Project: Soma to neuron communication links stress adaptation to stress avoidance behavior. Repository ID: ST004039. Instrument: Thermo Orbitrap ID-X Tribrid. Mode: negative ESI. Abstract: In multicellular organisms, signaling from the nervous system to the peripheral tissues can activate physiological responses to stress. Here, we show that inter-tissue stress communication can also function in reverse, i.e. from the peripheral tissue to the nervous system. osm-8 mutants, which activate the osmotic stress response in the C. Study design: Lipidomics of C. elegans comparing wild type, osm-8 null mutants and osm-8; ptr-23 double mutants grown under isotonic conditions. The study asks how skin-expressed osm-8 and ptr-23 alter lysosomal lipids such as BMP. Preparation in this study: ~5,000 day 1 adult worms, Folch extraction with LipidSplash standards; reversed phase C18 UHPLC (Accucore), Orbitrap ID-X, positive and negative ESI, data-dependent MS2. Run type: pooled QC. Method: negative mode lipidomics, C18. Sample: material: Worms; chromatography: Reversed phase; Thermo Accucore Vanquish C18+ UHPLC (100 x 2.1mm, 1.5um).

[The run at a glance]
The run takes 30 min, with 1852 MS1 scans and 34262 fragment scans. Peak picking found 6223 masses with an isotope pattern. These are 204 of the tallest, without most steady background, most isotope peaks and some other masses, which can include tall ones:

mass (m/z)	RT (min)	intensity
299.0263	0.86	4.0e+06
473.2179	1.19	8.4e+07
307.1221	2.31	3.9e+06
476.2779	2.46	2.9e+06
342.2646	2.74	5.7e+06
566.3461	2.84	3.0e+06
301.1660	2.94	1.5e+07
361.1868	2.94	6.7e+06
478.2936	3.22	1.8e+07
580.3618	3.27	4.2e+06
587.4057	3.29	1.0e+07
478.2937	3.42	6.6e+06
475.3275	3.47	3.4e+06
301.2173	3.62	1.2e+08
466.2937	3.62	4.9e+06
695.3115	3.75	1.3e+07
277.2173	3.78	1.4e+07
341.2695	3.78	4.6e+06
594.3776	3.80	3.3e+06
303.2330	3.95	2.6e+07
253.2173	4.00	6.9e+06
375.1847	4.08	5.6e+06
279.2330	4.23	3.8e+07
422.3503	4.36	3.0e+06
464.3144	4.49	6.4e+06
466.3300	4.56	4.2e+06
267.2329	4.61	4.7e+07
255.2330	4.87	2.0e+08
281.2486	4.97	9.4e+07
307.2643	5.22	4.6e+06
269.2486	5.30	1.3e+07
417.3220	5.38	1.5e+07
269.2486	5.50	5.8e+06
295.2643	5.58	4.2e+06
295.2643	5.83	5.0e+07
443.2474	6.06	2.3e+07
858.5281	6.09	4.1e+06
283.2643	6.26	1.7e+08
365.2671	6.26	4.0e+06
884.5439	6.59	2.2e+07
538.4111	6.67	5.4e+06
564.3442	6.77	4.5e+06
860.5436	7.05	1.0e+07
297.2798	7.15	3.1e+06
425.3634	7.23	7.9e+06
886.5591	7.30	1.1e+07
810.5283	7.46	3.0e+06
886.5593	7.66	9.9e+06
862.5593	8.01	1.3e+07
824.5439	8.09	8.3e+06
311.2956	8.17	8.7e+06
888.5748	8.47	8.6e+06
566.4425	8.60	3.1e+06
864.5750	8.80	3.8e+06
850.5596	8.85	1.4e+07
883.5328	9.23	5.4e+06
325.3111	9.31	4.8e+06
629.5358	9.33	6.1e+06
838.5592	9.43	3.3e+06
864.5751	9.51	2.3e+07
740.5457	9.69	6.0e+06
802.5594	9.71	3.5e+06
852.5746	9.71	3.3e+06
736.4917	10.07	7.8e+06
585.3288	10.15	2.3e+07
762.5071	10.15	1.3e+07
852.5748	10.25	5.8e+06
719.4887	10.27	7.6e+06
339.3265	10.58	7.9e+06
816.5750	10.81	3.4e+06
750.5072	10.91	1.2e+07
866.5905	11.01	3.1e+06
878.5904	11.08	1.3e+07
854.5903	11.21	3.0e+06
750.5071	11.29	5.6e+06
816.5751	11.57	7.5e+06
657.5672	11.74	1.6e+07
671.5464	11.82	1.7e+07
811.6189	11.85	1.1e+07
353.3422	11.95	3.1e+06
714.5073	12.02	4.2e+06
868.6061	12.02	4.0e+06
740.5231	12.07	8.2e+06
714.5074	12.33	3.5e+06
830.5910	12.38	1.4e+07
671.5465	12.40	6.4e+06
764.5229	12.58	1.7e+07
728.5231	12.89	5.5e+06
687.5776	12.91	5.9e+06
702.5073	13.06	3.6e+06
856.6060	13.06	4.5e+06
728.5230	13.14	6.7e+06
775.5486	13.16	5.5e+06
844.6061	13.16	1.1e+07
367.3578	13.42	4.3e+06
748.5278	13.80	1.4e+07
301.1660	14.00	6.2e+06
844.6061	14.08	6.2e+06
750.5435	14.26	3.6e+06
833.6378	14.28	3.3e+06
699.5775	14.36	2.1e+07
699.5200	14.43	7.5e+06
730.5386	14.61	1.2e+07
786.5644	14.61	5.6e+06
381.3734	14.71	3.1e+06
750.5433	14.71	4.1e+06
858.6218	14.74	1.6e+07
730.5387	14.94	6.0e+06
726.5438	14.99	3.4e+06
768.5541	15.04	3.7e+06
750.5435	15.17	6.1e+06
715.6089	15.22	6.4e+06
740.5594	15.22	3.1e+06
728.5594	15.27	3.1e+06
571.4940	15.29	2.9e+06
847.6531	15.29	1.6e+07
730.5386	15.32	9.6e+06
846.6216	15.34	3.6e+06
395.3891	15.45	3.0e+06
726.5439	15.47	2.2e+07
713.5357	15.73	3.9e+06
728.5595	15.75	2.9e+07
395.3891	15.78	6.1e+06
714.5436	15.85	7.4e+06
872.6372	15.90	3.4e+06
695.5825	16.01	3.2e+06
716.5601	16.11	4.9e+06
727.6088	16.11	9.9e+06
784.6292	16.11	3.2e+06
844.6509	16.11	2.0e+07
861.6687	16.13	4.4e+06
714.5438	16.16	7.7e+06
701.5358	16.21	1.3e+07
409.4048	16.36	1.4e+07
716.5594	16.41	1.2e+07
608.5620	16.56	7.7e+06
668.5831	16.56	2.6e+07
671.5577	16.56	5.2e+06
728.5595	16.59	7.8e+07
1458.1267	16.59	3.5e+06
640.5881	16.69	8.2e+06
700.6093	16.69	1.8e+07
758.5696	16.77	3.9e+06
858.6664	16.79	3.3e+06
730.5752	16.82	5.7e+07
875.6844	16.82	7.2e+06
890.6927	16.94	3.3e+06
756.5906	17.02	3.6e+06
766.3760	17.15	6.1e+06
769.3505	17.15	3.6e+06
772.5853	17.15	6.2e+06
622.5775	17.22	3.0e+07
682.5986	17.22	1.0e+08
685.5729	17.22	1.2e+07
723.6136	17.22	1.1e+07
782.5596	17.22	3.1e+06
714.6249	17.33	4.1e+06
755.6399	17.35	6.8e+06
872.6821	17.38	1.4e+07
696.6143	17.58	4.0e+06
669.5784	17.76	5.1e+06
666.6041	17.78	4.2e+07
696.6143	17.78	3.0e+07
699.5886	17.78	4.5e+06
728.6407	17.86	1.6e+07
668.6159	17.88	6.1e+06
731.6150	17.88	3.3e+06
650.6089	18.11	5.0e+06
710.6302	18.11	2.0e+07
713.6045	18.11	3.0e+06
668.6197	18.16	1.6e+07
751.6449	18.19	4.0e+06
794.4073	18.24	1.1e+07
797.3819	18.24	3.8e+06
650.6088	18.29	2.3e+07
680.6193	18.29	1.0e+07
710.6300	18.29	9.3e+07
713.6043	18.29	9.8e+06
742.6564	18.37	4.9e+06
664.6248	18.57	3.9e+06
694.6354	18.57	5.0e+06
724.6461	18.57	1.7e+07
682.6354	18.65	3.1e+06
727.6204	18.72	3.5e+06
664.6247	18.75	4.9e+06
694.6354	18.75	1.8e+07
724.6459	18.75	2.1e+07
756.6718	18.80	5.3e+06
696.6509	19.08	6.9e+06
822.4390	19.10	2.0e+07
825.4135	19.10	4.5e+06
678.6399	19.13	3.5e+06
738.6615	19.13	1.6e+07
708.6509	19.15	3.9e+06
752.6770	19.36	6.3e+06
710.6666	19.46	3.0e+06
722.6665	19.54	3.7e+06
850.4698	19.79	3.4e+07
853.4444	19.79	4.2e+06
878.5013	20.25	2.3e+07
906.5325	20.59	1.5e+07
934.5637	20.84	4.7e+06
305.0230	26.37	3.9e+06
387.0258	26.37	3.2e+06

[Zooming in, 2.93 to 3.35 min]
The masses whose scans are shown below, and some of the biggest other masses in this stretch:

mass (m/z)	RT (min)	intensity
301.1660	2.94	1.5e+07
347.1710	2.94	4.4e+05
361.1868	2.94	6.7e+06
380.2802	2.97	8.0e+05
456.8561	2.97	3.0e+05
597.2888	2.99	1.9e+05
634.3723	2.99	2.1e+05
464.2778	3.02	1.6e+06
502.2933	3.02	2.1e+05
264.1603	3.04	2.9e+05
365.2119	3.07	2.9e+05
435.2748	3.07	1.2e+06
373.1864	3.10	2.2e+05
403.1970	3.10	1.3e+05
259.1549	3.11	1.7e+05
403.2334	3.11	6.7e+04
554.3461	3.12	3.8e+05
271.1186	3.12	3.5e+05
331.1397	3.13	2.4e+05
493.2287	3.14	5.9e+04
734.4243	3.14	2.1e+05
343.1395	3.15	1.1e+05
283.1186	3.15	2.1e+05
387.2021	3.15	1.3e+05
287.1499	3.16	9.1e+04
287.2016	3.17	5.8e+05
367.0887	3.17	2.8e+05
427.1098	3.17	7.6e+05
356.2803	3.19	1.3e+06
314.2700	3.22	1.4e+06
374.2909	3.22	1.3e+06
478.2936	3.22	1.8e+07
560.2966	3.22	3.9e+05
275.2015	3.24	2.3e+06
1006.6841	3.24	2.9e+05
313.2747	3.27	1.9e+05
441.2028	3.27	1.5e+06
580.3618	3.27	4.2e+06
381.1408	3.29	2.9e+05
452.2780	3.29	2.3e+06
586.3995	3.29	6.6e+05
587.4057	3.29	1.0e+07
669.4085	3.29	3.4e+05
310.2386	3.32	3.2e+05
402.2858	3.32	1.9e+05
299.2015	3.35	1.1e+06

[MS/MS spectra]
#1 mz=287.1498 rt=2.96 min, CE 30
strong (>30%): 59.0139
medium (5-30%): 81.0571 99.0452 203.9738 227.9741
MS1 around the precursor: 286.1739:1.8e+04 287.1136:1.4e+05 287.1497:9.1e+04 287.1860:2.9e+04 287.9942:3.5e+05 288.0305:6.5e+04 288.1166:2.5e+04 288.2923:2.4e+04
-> Tentative composition C14H23O6-. Estimated probability 0.62. The spectrum may be mixed.
Assigned peaks:
59.0139 C2H3O2-
99.0452 C5H7O2- loss of C9H16O4

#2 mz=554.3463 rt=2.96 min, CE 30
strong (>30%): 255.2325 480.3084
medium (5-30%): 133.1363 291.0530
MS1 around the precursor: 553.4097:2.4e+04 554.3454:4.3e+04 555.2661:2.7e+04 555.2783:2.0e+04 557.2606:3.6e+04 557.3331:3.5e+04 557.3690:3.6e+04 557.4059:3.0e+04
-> Tentative composition C26H53NO9P-. Estimated probability 0.87. Likely class: Glycerophospholipids.
Assigned peaks:
255.2325 C16H31O2-
480.3084 C23H47NO7P- loss of C3H6O2

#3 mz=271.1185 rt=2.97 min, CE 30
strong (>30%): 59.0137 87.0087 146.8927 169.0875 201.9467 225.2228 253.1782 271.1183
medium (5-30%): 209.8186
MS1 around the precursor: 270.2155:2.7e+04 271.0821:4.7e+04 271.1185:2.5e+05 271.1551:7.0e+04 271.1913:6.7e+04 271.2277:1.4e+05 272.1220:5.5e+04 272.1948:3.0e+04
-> Ion formula C13H19O6-; adduct and structure open. A better scan would help confirm this. The spectrum may be mixed.

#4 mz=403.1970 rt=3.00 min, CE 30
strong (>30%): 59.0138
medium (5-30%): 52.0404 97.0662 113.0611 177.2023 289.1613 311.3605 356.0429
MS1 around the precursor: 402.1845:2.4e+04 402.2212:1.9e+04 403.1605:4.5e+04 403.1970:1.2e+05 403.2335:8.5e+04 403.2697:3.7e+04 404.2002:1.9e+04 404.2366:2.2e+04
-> Ion formula C19H31O9-; adduct and structure open. A better scan would help confirm this. Estimated probability 0.91. The spectrum may be mixed.
Assigned peaks:
59.0138 C2H3O2-
97.0662 C6H9O-
113.0611 C6H9O2-

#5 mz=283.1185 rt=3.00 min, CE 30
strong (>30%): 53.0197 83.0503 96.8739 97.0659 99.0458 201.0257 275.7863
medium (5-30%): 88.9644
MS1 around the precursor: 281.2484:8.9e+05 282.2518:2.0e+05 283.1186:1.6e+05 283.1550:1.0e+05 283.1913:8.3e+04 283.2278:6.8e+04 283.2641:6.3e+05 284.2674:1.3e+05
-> Tentative composition C14H19O6-. The spectrum may be mixed.

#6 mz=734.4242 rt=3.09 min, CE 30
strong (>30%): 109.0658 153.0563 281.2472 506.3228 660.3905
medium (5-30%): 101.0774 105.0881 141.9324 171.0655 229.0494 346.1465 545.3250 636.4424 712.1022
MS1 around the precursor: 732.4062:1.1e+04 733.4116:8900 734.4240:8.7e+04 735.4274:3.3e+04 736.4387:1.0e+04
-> Ion formula C36H65NO12P-; adduct and structure open.

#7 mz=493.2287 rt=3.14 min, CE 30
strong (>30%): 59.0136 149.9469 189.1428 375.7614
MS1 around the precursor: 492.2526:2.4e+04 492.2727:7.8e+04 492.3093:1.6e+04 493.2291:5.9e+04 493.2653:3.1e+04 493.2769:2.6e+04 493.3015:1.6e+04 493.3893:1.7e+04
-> Tentative composition C22H37O12-. This ion alone may not settle the call. The spectrum may be mixed.

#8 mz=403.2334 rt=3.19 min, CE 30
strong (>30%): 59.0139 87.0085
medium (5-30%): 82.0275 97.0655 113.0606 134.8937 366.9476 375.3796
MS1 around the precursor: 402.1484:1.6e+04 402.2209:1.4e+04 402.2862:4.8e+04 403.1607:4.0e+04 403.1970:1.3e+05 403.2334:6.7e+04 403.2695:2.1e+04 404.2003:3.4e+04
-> Ion formula C20H35O8-; adduct and structure open. Estimated probability 0.98.
Assigned peaks:
59.0139 C2H3O2-
87.0085 C3H3O3-
97.0655 C6H9O-
113.0606 C6H9O2-

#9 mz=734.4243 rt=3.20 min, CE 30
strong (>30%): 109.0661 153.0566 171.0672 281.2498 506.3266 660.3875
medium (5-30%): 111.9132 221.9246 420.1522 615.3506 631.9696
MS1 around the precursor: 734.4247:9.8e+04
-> Ion formula C36H65NO12P-; adduct and structure open. Estimated probability 0.97.
Assigned peaks:
109.0661 C7H9O-
153.0566 C8H9O3-
171.0672 C8H11O4-
506.3266 C25H49NO7P-
615.3506 C28H56O12P- loss of C8H9N
660.3875 C33H59NO10P- loss of C3H6O2

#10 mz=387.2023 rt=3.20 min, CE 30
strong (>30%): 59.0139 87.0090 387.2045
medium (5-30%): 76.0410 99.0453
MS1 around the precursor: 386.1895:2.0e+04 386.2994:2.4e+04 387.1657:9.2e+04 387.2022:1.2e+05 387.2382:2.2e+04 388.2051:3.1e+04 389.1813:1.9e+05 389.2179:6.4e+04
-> Ion formula C19H31O8-; adduct and structure open. Estimated probability 0.99.
Assigned peaks:
59.0139 C2H3O2-
87.0090 C3H3O3-
99.0453 C5H7O2-
387.2045 precursor

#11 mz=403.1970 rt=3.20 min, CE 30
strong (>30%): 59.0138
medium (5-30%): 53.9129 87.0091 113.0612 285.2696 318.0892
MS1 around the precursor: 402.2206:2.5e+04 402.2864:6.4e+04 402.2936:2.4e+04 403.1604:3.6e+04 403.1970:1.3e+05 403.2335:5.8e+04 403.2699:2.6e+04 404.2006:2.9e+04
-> Ion formula C19H31O9-; adduct and structure open. Estimated probability 0.96.
Assigned peaks:
59.0138 C2H3O2-
87.0091 C3H3O3-
113.0612 C6H9O2-

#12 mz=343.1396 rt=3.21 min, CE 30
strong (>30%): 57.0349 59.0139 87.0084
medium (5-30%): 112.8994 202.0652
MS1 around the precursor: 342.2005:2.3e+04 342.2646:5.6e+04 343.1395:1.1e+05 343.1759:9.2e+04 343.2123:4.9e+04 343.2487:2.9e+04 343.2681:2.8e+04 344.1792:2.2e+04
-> Ion formula C16H23O8-; adduct and structure open. Estimated probability 0.90.
Assigned peaks:
57.0349 C3H5O-
59.0139 C2H3O2-
87.0084 C3H3O3-

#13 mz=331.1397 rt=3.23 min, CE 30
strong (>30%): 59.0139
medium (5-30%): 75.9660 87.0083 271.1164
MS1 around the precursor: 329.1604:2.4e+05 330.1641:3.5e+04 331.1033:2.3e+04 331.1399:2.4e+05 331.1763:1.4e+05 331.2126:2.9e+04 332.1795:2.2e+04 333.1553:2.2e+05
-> Ion formula C15H23O8-; adduct and structure open. Estimated probability 0.99.
Assigned peaks:
59.0139 C2H3O2-
87.0083 C3H3O3-

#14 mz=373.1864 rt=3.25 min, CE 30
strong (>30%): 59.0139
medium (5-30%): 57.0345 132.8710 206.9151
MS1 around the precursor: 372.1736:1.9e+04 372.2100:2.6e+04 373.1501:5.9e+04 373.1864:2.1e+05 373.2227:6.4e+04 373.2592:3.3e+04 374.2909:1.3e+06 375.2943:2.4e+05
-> Ion formula C18H29O8-; adduct and structure open. Estimated probability 0.90.
Assigned peaks:
57.0345 C3H5O-
59.0139 C2H3O2-

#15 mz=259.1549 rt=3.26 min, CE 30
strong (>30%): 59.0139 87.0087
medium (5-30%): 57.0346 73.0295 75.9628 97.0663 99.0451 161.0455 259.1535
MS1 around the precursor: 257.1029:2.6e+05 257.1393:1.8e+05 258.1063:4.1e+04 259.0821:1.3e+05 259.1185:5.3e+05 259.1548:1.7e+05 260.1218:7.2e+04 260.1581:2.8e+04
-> Ion formula C13H23O5-; adduct and structure open. Estimated probability 1.00.
Assigned peaks:
57.0346 C3H5O-
59.0139 C2H3O2-
73.0295 C3H5O2- loss of C10H18O3
87.0087 C3H3O3- loss of C10H20O2
97.0663 C6H9O- loss of C7H14O4
99.0451 C5H7O2- loss of C8H16O3
161.0455 C6H9O5- loss of C7H14
259.1535 precursor

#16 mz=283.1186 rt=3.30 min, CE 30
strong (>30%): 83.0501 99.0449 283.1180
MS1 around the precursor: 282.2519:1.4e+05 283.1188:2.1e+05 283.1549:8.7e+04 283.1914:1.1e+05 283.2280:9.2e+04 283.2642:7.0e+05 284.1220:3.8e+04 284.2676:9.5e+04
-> Ion formula C14H19O6-; adduct and structure open. Estimated probability 0.92.
Assigned peaks:
83.0501 C5H7O-
99.0449 C5H7O2- loss of C9H12O4
283.1180 precursor

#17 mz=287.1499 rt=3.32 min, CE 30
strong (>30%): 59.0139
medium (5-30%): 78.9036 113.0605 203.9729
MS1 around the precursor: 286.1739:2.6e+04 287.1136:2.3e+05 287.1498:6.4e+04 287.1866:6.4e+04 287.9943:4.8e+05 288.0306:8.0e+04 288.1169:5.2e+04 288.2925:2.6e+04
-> Ion formula C14H23O6-; adduct and structure open. Estimated probability 0.91.
Assigned peaks:
59.0139 C2H3O2-
113.0605 C6H9O2- loss of C8H14O4

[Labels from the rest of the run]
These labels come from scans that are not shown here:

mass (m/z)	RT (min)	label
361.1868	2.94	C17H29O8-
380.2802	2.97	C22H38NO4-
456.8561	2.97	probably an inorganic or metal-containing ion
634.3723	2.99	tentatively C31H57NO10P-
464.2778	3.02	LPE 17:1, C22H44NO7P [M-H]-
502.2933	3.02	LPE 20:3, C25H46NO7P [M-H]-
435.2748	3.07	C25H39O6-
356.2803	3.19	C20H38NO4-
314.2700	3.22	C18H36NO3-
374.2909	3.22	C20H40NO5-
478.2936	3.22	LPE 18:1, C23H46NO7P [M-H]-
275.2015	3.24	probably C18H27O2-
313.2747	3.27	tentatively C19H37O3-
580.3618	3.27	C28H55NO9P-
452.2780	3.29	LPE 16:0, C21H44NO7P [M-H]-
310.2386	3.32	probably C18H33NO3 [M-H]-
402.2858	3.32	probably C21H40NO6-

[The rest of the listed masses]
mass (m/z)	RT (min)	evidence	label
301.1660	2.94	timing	probably [M-H]- of the molecule that gives 361.1868 (C15H26O6)
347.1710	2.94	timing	probably [M+HCOO]- of the molecule that gives 361.1868 (C15H26O6)
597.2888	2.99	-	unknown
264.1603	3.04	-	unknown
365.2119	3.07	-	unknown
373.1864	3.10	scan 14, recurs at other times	C18H29O8- (perhaps background, or a peak's tail)
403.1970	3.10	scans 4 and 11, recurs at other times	probably C19H31O9- (the spectrum may be mixed) (perhaps background, or a peak's tail)
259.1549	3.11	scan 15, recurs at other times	C13H23O5- (perhaps background, or a peak's tail)
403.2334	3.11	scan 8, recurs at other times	C20H35O8- (perhaps background, or a peak's tail)
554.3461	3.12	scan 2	tentatively C26H53NO9P-
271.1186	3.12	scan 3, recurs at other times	probably C13H19O6- (the spectrum may be mixed) (perhaps background, or a peak's tail)
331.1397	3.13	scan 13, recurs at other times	C15H23O8- (perhaps background, or a peak's tail)
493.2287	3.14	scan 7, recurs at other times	tentatively C22H37O12- (the spectrum may be mixed) (perhaps background, or a peak's tail)
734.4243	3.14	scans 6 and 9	probably C36H65NO12P-
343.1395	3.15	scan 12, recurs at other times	C16H23O8- (perhaps background, or a peak's tail)
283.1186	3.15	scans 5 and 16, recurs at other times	tentatively C14H19O6- (the spectrum may be mixed) (perhaps background, or a peak's tail)
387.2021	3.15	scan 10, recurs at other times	C19H31O8- (perhaps background, or a peak's tail)
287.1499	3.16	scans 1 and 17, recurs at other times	tentatively C14H23O6- (the spectrum may be mixed) (perhaps background, or a peak's tail)
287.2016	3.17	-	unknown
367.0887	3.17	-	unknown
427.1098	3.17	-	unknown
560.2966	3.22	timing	probably [M-H+CH3COONa]- of the molecule that gives 478.2936 (LPE 18:1)
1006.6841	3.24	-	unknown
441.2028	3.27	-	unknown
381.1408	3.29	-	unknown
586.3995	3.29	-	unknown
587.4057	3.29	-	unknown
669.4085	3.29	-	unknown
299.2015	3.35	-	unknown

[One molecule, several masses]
- At 2.94 min, 3 masses probably come from one molecule, C15H26O6: 361.1868 [M+CH3COO]-, 301.1660 [M-H]- and 347.1710 [M+HCOO]-.
- At 3.22 min, 2 masses probably come from one molecule, LPE 18:1 (C23H46NO7P): 478.2936 [M-H]- and 560.2966 [M-H+CH3COONa]-.